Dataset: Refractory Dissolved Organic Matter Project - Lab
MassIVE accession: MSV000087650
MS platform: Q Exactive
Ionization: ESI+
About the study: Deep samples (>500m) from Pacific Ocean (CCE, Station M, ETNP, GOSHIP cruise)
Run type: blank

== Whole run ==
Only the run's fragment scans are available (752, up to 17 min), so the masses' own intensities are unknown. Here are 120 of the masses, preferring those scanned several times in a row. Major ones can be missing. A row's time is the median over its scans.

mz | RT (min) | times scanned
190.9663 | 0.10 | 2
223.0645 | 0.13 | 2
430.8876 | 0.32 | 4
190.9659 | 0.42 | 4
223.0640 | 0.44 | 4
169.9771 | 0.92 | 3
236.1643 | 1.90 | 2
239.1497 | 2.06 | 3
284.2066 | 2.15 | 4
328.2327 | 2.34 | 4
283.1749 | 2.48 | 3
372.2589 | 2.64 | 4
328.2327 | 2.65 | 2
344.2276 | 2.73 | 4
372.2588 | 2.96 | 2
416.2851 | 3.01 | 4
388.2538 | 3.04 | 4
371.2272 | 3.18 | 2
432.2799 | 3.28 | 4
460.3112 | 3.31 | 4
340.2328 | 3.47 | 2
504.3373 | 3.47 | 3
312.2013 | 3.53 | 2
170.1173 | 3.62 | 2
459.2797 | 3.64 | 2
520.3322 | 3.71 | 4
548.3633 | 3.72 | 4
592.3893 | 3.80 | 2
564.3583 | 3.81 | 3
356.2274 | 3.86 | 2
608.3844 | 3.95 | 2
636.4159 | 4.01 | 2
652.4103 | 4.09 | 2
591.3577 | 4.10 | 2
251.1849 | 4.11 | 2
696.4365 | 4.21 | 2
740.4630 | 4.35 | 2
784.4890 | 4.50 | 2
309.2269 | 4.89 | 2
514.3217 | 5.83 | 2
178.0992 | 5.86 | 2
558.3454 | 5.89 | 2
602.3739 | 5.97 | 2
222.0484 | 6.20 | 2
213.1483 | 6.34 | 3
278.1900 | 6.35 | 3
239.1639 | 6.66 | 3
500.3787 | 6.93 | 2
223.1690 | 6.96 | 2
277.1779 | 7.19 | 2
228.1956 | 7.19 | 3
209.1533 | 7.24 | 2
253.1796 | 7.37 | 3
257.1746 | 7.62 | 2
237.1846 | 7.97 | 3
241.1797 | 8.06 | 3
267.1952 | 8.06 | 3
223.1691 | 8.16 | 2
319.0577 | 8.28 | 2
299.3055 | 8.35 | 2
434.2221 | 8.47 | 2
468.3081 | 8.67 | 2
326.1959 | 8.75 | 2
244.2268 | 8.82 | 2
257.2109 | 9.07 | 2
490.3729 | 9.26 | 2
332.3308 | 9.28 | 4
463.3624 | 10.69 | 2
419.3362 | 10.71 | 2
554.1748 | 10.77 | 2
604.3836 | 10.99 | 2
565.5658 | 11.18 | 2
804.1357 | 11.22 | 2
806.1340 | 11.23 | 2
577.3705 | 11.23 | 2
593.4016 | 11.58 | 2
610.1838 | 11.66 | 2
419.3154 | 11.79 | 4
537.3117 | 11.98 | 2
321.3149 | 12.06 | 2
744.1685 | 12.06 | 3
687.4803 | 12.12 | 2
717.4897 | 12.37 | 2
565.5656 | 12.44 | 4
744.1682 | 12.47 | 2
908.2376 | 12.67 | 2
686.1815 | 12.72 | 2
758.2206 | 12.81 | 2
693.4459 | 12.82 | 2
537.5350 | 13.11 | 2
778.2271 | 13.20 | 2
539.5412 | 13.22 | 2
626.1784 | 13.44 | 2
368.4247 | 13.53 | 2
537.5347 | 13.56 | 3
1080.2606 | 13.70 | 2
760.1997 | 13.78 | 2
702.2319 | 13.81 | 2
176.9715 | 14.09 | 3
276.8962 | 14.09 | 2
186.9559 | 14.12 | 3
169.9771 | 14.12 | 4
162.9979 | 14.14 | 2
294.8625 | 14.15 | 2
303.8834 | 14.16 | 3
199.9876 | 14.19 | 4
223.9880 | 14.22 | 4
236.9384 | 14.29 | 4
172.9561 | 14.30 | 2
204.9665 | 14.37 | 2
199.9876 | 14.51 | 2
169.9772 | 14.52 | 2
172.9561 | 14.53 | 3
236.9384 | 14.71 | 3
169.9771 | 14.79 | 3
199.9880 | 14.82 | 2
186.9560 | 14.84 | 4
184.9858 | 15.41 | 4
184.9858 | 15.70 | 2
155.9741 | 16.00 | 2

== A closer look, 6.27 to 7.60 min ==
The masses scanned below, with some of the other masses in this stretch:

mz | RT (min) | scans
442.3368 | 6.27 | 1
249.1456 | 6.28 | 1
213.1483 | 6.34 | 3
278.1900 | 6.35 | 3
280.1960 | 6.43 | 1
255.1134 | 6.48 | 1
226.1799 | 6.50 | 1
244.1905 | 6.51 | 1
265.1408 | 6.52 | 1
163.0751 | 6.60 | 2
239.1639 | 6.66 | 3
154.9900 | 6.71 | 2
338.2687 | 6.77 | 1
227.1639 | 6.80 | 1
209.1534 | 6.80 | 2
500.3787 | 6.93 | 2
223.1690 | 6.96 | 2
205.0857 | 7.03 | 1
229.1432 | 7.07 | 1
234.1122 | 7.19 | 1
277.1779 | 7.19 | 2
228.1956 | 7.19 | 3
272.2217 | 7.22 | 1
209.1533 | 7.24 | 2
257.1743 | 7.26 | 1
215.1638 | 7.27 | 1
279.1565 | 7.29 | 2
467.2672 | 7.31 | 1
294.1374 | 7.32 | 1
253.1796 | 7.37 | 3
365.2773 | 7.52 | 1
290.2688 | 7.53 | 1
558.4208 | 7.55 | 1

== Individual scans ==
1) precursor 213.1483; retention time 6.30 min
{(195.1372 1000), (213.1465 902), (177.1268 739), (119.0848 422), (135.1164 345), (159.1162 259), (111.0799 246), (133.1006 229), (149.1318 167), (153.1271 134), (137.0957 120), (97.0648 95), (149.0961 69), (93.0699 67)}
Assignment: C12H21O3+; most likely C12H20O3 as [M+H]+. No structure assigned.
Peak assignments: m/z 93.0699 C7H9+ | m/z 97.0648 C6H9O+ | m/z 111.0799 C7H11O+ | m/z 119.0848 C9H11+ | m/z 133.1006 C10H13+ | m/z 135.1164 C10H15+ (loss of C2H6O3) | m/z 137.0957 C9H13O+ (loss of C3H8O2) | m/z 149.0961 C10H13O+ | m/z 149.1318 C11H17+ (loss of CH2O2 + H2O) | m/z 153.1271 C10H17O+ (loss of C2H4O2) | m/z 159.1162 C12H15+ (loss of 3 H2O) | m/z 177.1268 C12H17O+ (loss of 2 H2O) | m/z 195.1372 C12H19O2+ (loss of H2O) | m/z 213.1465 C12H21O3+ (precursor)

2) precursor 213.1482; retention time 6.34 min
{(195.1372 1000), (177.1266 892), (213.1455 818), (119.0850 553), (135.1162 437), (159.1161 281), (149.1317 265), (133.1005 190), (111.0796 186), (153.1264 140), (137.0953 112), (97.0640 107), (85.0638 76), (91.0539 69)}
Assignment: C12H21O3+; most likely C12H20O3 as [M+H]+. No structure assigned.
Peak assignments: m/z 85.0638 C5H9O+ | m/z 91.0539 C7H7+ | m/z 97.0640 C6H9O+ | m/z 111.0796 C7H11O+ | m/z 119.0850 C9H11+ | m/z 133.1005 C10H13+ | m/z 135.1162 C10H15+ (loss of C2H6O3) | m/z 137.0953 C9H13O+ (loss of C3H8O2) | m/z 149.1317 C11H17+ (loss of CH2O2 + H2O) | m/z 153.1264 C10H17O+ (loss of C2H4O2) | m/z 159.1161 C12H15+ (loss of 3 H2O) | m/z 177.1266 C12H17O+ (loss of 2 H2O) | m/z 195.1372 C12H19O2+ (loss of H2O) | m/z 213.1455 C12H21O3+ (precursor)

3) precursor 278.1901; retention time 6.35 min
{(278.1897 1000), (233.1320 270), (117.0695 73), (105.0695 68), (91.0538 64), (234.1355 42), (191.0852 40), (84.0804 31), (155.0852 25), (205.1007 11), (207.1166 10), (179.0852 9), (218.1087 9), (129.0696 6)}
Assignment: Neutral formula C20H23N ([M+H]+); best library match Amitriptyline, SMILES CN(C)CCC=C1c2ccccc2CCc2ccccc21.
Peak assignments: m/z 84.0804 C5H10N+ | m/z 91.0538 C7H7+ benzyl/tropylium | m/z 105.0695 C8H9+ | m/z 117.0695 C9H9+ | m/z 155.0852 C12H11+ | m/z 179.0852 C14H11+ (loss of C6H13N) | m/z 191.0852 C15H11+ (loss of C5H13N) | m/z 205.1007 C16H13+ (*C=C1c2ccccc2CCc2ccccc21) | m/z 233.1320 C18H17+ (loss of C2H7N) | m/z 278.1897 C20H24N+ (precursor)

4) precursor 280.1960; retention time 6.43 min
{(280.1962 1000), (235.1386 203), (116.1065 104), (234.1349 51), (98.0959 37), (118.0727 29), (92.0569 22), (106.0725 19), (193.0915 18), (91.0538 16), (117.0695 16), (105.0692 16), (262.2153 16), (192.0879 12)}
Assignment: Mass differences fit C2H7N to 235.1386.

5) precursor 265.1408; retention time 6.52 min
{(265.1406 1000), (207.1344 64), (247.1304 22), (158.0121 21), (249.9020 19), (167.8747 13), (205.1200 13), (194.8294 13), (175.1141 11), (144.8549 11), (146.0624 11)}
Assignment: Tentative composition C13H22NaO4+.

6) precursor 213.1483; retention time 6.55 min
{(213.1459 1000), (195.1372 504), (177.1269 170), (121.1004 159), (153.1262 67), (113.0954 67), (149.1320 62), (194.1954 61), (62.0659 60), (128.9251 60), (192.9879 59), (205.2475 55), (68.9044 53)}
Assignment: Mass differences fit H2O to 195.1372, 2 H2O to 177.1269, C2H4O2 to 153.1262, CH2O2 + H2O to 149.1320. Formula candidates: C12H21O3+ 0.94. Assuming C12H21O3+: assigned product ions: 195.1372 C12H19O2+, 177.1269 C12H17O+, 153.1262 C10H17O+, 149.1320 C11H17+, 121.1004 C9H13+, 113.0954 C7H13O+.

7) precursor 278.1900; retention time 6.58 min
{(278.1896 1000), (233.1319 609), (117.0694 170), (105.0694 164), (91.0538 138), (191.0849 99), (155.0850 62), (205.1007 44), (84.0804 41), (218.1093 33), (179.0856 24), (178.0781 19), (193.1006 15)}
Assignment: [M+H]+, C20H23N, C1(=CCCN(C)C)c2ccccc2CCc2ccccc21, Amitriptyline [level 2]. Class: Benzenoids > Dibenzocycloheptenes.
Peak assignments: m/z 84.0804 C5H10N+ | m/z 91.0538 C7H7+ benzyl/tropylium | m/z 105.0694 C8H9+ | m/z 117.0694 C9H9+ | m/z 155.0850 C12H11+ | m/z 179.0856 C14H11+ (loss of C6H13N) | m/z 191.0849 C15H11+ (loss of C5H13N) | m/z 193.1006 C15H13+ (loss of C5H11N) | m/z 205.1007 C16H13+ (*C=C1c2ccccc2CCc2ccccc21) | m/z 233.1319 C18H17+ (loss of C2H7N) | m/z 278.1896 C20H24N+ (precursor)

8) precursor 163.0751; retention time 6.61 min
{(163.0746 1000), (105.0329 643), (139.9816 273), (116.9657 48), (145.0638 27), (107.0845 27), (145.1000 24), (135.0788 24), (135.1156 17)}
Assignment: Composition C10H11O2+; not identified further.
Peak assignments: m/z 105.0329 C7H5O+ (loss of C3H6O) | m/z 107.0845 C8H11+ (loss of C2O2) | m/z 145.0638 C10H9O+ (loss of H2O) | m/z 163.0746 C10H11O2+ (precursor)
Structure candidates for C10H10O2 [M+H]+, most likely first: Allyl benzoate, C=CCOC(=O)c1ccccc1 (29%) | Benzoylacetone, CC(=O)CC(=O)c1ccccc1 (17%) | not listed (54%)

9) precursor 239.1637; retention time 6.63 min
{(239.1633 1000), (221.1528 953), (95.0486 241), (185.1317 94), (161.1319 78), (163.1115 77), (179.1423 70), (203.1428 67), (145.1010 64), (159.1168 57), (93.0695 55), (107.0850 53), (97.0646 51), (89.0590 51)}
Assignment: Composition C14H23O3+; not identified further.
Peak assignments: m/z 93.0695 C7H9+ | m/z 95.0486 C6H7O+ | m/z 97.0646 C6H9O+ | m/z 107.0850 C8H11+ | m/z 145.1010 C11H13+ | m/z 159.1168 C12H15+ | m/z 161.1319 C12H17+ (loss of C2H6O3) | m/z 163.1115 C11H15O+ (loss of C3H8O2) | m/z 179.1423 C12H19O+ (loss of C2H4O2) | m/z 185.1317 C14H17+ (loss of 3 H2O) | m/z 203.1428 C14H19O+ (loss of 2 H2O) | m/z 221.1528 C14H21O2+ (loss of H2O) | m/z 239.1633 C14H23O3+ (precursor)

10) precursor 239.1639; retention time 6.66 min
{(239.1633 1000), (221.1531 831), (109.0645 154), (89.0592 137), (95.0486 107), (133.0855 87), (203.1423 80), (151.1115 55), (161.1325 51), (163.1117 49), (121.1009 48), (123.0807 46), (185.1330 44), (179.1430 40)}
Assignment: C14H23O3+; most likely C14H22O3 as [M+H]+. No structure assigned.
Peak assignments: m/z 95.0486 C6H7O+ | m/z 109.0645 C7H9O+ | m/z 121.1009 C9H13+ | m/z 123.0807 C8H11O+ | m/z 151.1115 C10H15O+ (loss of C4H8O2) | m/z 161.1325 C12H17+ (loss of C2H6O3) | m/z 163.1117 C11H15O+ (loss of C3H8O2) | m/z 179.1430 C12H19O+ (loss of C2H4O2) | m/z 203.1423 C14H19O+ (loss of 2 H2O) | m/z 221.1531 C14H21O2+ (loss of H2O) | m/z 239.1633 C14H23O3+ (precursor)

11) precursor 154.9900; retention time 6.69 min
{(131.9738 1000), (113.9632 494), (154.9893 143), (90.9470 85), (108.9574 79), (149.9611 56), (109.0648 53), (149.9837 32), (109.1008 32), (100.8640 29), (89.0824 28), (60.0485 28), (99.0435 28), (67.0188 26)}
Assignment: Reads as inorganic or metal-containing ion.

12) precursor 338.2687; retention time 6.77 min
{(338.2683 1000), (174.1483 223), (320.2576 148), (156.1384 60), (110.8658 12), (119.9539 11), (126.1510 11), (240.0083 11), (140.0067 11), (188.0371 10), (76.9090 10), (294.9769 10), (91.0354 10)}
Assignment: Composition C20H36NO3+; not identified further.
Peak assignments: m/z 156.1384 C9H18NO+ | m/z 174.1483 C9H20NO2+ | m/z 320.2576 C20H34NO2+ (loss of H2O) | m/z 338.2683 C20H36NO3+ (precursor)

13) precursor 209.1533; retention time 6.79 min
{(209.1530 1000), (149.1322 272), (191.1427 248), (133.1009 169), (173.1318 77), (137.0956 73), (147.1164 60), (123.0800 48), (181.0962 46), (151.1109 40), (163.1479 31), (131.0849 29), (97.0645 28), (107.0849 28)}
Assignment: Composition C13H21O2+; not identified further.
Peak assignments: m/z 97.0645 C6H9O+ | m/z 107.0849 C8H11+ | m/z 123.0800 C8H11O+ (loss of C5H10O) | m/z 131.0849 C10H11+ | m/z 133.1009 C10H13+ (loss of C3H8O2) | m/z 137.0956 C9H13O+ (loss of C4H8O) | m/z 147.1164 C11H15+ (loss of C2H6O2) | m/z 149.1322 C11H17+ (loss of C2H4O2) | m/z 151.1109 C10H15O+ (loss of C3H6O) | m/z 163.1479 C12H19+ (loss of CH2O2) | m/z 173.1318 C13H17+ (loss of 2 H2O) | m/z 191.1427 C13H19O+ (loss of H2O) | m/z 209.1530 C13H21O2+ (precursor)
Structure candidates for C13H20O2 [M+H]+, most likely first: CC(=O)C=CC12OC1(C)CCCC2(C)C (11%) | 3,3,5-trimethyl-4-[(E)-3-oxobut-1-enyl]cyclohexan-1-one, CC(=O)C=CC1C(C)CC(=O)CC1(C)C (3%) | not listed (86%)

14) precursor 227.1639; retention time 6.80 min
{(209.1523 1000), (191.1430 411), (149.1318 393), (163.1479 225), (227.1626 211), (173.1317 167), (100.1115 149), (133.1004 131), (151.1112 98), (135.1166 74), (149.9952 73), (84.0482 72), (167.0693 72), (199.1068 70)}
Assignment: C13H23O3+; most likely C13H22O3 as [M+H]+. No structure assigned.
Peak assignments: m/z 133.1004 C10H13+ | m/z 135.1166 C10H15+ (loss of C3H8O3) | m/z 149.1318 C11H17+ (loss of C2H6O3) | m/z 151.1112 C10H15O+ (loss of C3H8O2) | m/z 163.1479 C12H19+ (loss of CH2O2 + H2O) | m/z 173.1317 C13H17+ (loss of 3 H2O) | m/z 191.1430 C13H19O+ (loss of 2 H2O) | m/z 209.1523 C13H21O2+ (loss of H2O) | m/z 227.1626 C13H23O3+ (precursor)
Structure candidates for C13H22O3 [M+H]+, most likely first: Boscialin, CC(=O)C=CC1(O)C(C)CC(O)CC1(C)C (16%) | 4-(1,2-dihydroxy-2,6,6-trimethylcyclohexyl)but-3-en-2-one, CC(=O)C=CC1(O)C(C)(C)CCCC1(C)O (3%) | not listed (81%)

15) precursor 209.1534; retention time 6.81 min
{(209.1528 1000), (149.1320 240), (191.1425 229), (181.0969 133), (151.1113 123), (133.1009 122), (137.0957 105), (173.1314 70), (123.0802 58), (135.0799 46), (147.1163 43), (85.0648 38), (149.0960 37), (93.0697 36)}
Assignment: Composition C13H21O2+; not identified further.
Peak assignments: m/z 85.0648 C5H9O+ | m/z 93.0697 C7H9+ | m/z 123.0802 C8H11O+ (loss of C5H10O) | m/z 133.1009 C10H13+ (loss of C3H8O2) | m/z 135.0799 C9H11O+ (loss of C4H10O) | m/z 137.0957 C9H13O+ (loss of C4H8O) | m/z 147.1163 C11H15+ (loss of C2H6O2) | m/z 149.0960 C10H13O+ (loss of C3H8O) | m/z 149.1320 C11H17+ (loss of C2H4O2) | m/z 151.1113 C10H15O+ (loss of C3H6O) | m/z 173.1314 C13H17+ (loss of 2 H2O) | m/z 191.1425 C13H19O+ (loss of H2O) | m/z 209.1528 C13H21O2+ (precursor)

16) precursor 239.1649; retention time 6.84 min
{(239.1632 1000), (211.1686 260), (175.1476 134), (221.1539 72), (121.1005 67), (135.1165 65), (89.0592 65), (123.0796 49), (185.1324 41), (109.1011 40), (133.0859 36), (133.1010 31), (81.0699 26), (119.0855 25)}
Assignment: C14H23O3+; most likely C14H22O3 as [M+H]+. No structure assigned.
Peak assignments: m/z 81.0699 C6H9+ | m/z 109.1011 C8H13+ | m/z 119.0855 C9H11+ | m/z 121.1005 C9H13+ | m/z 123.0796 C8H11O+ | m/z 133.1010 C10H13+ | m/z 135.1165 C10H15+ | m/z 175.1476 C13H19+ (loss of CH2O2 + H2O) | m/z 185.1324 C14H17+ (loss of 3 H2O) | m/z 211.1686 C13H23O2+ (loss of CO) | m/z 239.1632 C14H23O3+ (precursor)

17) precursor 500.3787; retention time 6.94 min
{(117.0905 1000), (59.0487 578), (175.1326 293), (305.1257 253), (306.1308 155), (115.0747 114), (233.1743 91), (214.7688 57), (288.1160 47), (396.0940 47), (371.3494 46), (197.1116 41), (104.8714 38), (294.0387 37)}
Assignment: [M+NH4]+ of C24H50O9, probably PPG (8), CC(O)COC(C)COC(C)COC(C)COC(C)COC(C)COC(C)COC(C)CO. Class: Organooxygen compounds.
Peak assignments: m/z 59.0487 C3H7O+ | m/z 115.0747 C6H11O2+ | m/z 117.0905 C6H13O2+ | m/z 175.1326 C9H19O3+ | m/z 233.1743 C12H25O4+
Structure candidates for C24H50O9 [M+NH4]+, most likely first: PPG (8), CC(O)COC(C)COC(C)COC(C)COC(C)COC(C)COC(C)COC(C)CO (83%) | not listed (17%)

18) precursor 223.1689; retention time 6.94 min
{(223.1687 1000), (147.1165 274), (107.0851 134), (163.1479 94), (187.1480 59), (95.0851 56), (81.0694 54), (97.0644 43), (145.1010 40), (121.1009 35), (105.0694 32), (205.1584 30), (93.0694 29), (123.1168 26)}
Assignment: Composition C14H23O2+; not identified further.
Peak assignments: m/z 81.0694 C6H9+ | m/z 93.0694 C7H9+ | m/z 95.0851 C7H11+ | m/z 97.0644 C6H9O+ | m/z 105.0694 C8H9+ | m/z 107.0851 C8H11+ | m/z 121.1009 C9H13+ | m/z 123.1168 C9H15+ | m/z 145.1010 C11H13+ | m/z 147.1165 C11H15+ (loss of C3H8O2) | m/z 163.1479 C12H19+ (loss of C2H4O2) | m/z 187.1480 C14H19+ (loss of 2 H2O) | m/z 205.1584 C14H21O+ (loss of H2O) | m/z 223.1687 C14H23O2+ (precursor)

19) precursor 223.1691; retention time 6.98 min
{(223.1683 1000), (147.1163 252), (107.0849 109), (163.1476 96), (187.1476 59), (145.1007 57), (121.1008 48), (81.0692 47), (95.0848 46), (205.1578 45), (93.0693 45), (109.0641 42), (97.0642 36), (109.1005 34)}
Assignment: Composition C14H23O2+; not identified further.
Peak assignments: m/z 81.0692 C6H9+ | m/z 93.0693 C7H9+ | m/z 95.0848 C7H11+ | m/z 97.0642 C6H9O+ | m/z 107.0849 C8H11+ | m/z 109.0641 C7H9O+ | m/z 109.1005 C8H13+ | m/z 121.1008 C9H13+ | m/z 145.1007 C11H13+ | m/z 147.1163 C11H15+ (loss of C3H8O2) | m/z 163.1476 C12H19+ (loss of C2H4O2) | m/z 187.1476 C14H19+ (loss of 2 H2O) | m/z 205.1578 C14H21O+ (loss of H2O) | m/z 223.1683 C14H23O2+ (precursor)

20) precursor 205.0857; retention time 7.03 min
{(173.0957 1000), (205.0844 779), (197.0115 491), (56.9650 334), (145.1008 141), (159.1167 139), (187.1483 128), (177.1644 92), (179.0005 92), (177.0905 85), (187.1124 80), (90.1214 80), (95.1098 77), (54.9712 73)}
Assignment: Tentative composition C12H13O3+.

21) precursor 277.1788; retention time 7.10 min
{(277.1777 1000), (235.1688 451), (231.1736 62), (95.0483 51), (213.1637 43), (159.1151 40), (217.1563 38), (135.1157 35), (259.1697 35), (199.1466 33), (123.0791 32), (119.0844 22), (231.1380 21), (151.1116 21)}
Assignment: Tentative composition C17H25O3+.
Peak assignments: m/z 95.0483 C6H7O+ | m/z 119.0844 C9H11+ | m/z 123.0791 C8H11O+ | m/z 135.1157 C10H15+ | m/z 151.1116 C10H15O+ | m/z 199.1466 C15H19+ (loss of C2H6O3) | m/z 213.1637 C16H21+ (loss of CH2O2 + H2O) | m/z 231.1380 C15H19O2+ (loss of C2H6O) | m/z 231.1736 C16H23O+ (loss of CH2O2) | m/z 235.1688 C15H23O2+ (loss of C2H2O) | m/z 277.1777 C17H25O3+ (precursor)

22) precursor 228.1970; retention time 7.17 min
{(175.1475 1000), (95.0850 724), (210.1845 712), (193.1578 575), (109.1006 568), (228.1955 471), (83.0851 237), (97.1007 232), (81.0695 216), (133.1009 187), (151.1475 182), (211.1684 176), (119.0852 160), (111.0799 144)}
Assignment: Fragments with one fitting formula: 151.1475 C11H19+, 111.0799 C7H11O+, 109.1006 C8H13+, 97.1007 C7H13+, 95.0850 C7H11+, 83.0851 C6H11+, 81.0695 C6H9+.

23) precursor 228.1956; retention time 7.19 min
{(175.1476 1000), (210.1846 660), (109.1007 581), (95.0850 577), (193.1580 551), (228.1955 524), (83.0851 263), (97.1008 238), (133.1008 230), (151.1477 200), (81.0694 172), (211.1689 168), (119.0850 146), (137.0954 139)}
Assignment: Composition C13H26NO2+; not identified further. Class: Fatty Acyls.
Peak assignments: m/z 81.0694 C6H9+ | m/z 83.0851 C6H11+ | m/z 95.0850 C7H11+ | m/z 97.1008 C7H13+ | m/z 109.1007 C8H13+ | m/z 119.0850 C9H11+ | m/z 133.1008 C10H13+ | m/z 151.1477 C11H19+ (loss of C2H7NO2) | m/z 175.1476 C13H19+ (loss of 2 H2O + NH3) | m/z 193.1580 C13H21O+ (loss of H2O + NH3) | m/z 210.1846 C13H24NO+ (loss of H2O) | m/z 211.1689 C13H23O2+ (loss of NH3) | m/z 228.1955 C13H26NO2+ (precursor)

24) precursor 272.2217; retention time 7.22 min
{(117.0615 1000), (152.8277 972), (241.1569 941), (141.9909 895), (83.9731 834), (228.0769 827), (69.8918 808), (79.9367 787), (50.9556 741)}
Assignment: Tentative composition C15H30NO3+.

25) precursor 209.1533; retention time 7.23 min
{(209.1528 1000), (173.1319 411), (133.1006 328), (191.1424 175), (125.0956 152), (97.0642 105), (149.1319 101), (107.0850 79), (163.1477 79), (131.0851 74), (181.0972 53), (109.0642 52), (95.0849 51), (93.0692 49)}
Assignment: Composition C13H21O2+; not identified further.
Peak assignments: m/z 93.0692 C7H9+ | m/z 95.0849 C7H11+ | m/z 97.0642 C6H9O+ | m/z 107.0850 C8H11+ | m/z 109.0642 C7H9O+ | m/z 125.0956 C8H13O+ (loss of C5H8O) | m/z 131.0851 C10H11+ | m/z 133.1006 C10H13+ (loss of C3H8O2) | m/z 149.1319 C11H17+ (loss of C2H4O2) | m/z 163.1477 C12H19+ (loss of CH2O2) | m/z 173.1319 C13H17+ (loss of 2 H2O) | m/z 191.1424 C13H19O+ (loss of H2O) | m/z 209.1528 C13H21O2+ (precursor)

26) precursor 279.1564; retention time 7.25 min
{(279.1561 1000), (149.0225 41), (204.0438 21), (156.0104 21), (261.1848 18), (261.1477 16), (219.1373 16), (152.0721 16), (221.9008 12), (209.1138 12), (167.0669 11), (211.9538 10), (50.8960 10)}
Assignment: Tentative composition C14H24NaO4+.

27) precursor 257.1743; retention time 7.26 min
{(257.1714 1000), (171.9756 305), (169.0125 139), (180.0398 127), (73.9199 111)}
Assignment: Tentative composition C14H25O4+. This ion alone may not settle the call.

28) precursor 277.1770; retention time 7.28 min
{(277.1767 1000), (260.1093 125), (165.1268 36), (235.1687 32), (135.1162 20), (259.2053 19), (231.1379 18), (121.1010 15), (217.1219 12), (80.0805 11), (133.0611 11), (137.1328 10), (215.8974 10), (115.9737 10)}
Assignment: Fragments with one fitting formula: 165.1268 C11H17O+, 135.1162 C10H15+, 121.1010 C9H13+.

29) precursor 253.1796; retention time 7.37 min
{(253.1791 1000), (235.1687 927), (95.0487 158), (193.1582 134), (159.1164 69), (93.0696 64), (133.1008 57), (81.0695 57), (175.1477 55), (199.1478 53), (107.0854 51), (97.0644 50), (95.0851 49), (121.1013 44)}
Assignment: C15H25O3+; most likely C15H24O3 as [M+H]+. No structure assigned.
Peak assignments: m/z 81.0695 C6H9+ | m/z 93.0696 C7H9+ | m/z 95.0487 C6H7O+ | m/z 95.0851 C7H11+ | m/z 97.0644 C6H9O+ | m/z 107.0854 C8H11+ | m/z 121.1013 C9H13+ | m/z 133.1008 C10H13+ | m/z 159.1164 C12H15+ | m/z 175.1477 C13H19+ (loss of C2H6O3) | m/z 193.1582 C13H21O+ (loss of C2H4O2) | m/z 199.1478 C15H19+ (loss of 3 H2O) | m/z 235.1687 C15H23O2+ (loss of H2O) | m/z 253.1791 C15H25O3+ (precursor)
Structure candidates for C15H24O3 [M+H]+, most likely first: 7-methylidene-10-oxo-4-propan-2-ylundec-5-enoic acid, C=C(C=CC(CCC(=O)O)C(C)C)CCC(C)=O (8%) | 9-(3,5-dimethylfuran-2-yl)-nonanoic acid, Cc1cc(C)c(CCCCCCCCC(=O)O)o1 (6%) | not listed (86%)

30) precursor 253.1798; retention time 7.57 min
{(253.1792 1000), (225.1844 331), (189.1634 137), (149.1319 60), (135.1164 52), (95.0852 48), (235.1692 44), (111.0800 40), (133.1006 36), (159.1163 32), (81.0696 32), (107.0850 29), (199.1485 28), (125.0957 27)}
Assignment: Composition C15H25O3+; not identified further.
Peak assignments: m/z 81.0696 C6H9+ | m/z 95.0852 C7H11+ | m/z 107.0850 C8H11+ | m/z 111.0800 C7H11O+ | m/z 125.0957 C8H13O+ | m/z 133.1006 C10H13+ | m/z 135.1164 C10H15+ | m/z 149.1319 C11H17+ | m/z 159.1163 C12H15+ | m/z 189.1634 C14H21+ (loss of CH2O2 + H2O) | m/z 225.1844 C14H25O2+ (loss of CO) | m/z 235.1692 C15H23O2+ (loss of H2O) | m/z 253.1792 C15H25O3+ (precursor)

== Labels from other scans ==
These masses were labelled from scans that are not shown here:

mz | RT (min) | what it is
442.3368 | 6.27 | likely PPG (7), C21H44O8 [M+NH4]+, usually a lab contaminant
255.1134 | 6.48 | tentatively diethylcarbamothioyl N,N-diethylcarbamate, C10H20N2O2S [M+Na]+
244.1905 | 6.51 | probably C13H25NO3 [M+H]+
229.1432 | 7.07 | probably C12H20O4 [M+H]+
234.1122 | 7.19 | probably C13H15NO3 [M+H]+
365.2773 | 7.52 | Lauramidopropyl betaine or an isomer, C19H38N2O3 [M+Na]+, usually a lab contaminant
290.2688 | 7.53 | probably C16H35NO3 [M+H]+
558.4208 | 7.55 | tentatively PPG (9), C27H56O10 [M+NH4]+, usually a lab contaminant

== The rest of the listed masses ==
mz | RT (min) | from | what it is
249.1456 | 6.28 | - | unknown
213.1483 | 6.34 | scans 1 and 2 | probably C12H20O3 [M+H]+
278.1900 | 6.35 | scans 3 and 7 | putatively Amitriptyline, C20H23N [M+H]+
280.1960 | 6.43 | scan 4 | unknown
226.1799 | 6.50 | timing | probably [M+H-H2O]+ of the molecule that gives 244.1905 (C13H25NO3)
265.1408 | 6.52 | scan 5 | tentatively C13H22NaO4+
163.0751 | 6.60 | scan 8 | C10H11O2+
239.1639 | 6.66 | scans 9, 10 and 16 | probably C14H22O3 [M+H]+
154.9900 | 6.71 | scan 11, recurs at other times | probably an inorganic or metal-containing ion (perhaps background, or a peak's tail)
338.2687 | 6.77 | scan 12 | C20H36NO3+
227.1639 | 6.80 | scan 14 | probably C13H22O3 [M+H]+
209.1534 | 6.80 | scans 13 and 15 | C13H21O2+
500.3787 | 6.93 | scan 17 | likely PPG (8), C24H50O9 [M+NH4]+, usually a lab contaminant
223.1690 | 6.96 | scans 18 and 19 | C14H23O2+
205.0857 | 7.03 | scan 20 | tentatively C12H13O3+
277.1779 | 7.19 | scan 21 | tentatively C17H25O3+
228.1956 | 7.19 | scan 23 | C13H26NO2+
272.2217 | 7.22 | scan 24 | tentatively C15H30NO3+
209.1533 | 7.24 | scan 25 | C13H21O2+
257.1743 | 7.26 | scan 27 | tentatively C14H25O4+
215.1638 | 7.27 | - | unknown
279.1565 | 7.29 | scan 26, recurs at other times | tentatively C14H24NaO4+ (perhaps background, or a peak's tail)
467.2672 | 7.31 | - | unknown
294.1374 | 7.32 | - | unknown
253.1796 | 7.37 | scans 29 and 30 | probably C15H24O3 [M+H]+

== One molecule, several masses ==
- At 6.51 min, 2 masses probably come from one molecule, C13H25NO3: 244.1905 [M+H]+ and 226.1799 [M+H-H2O]+.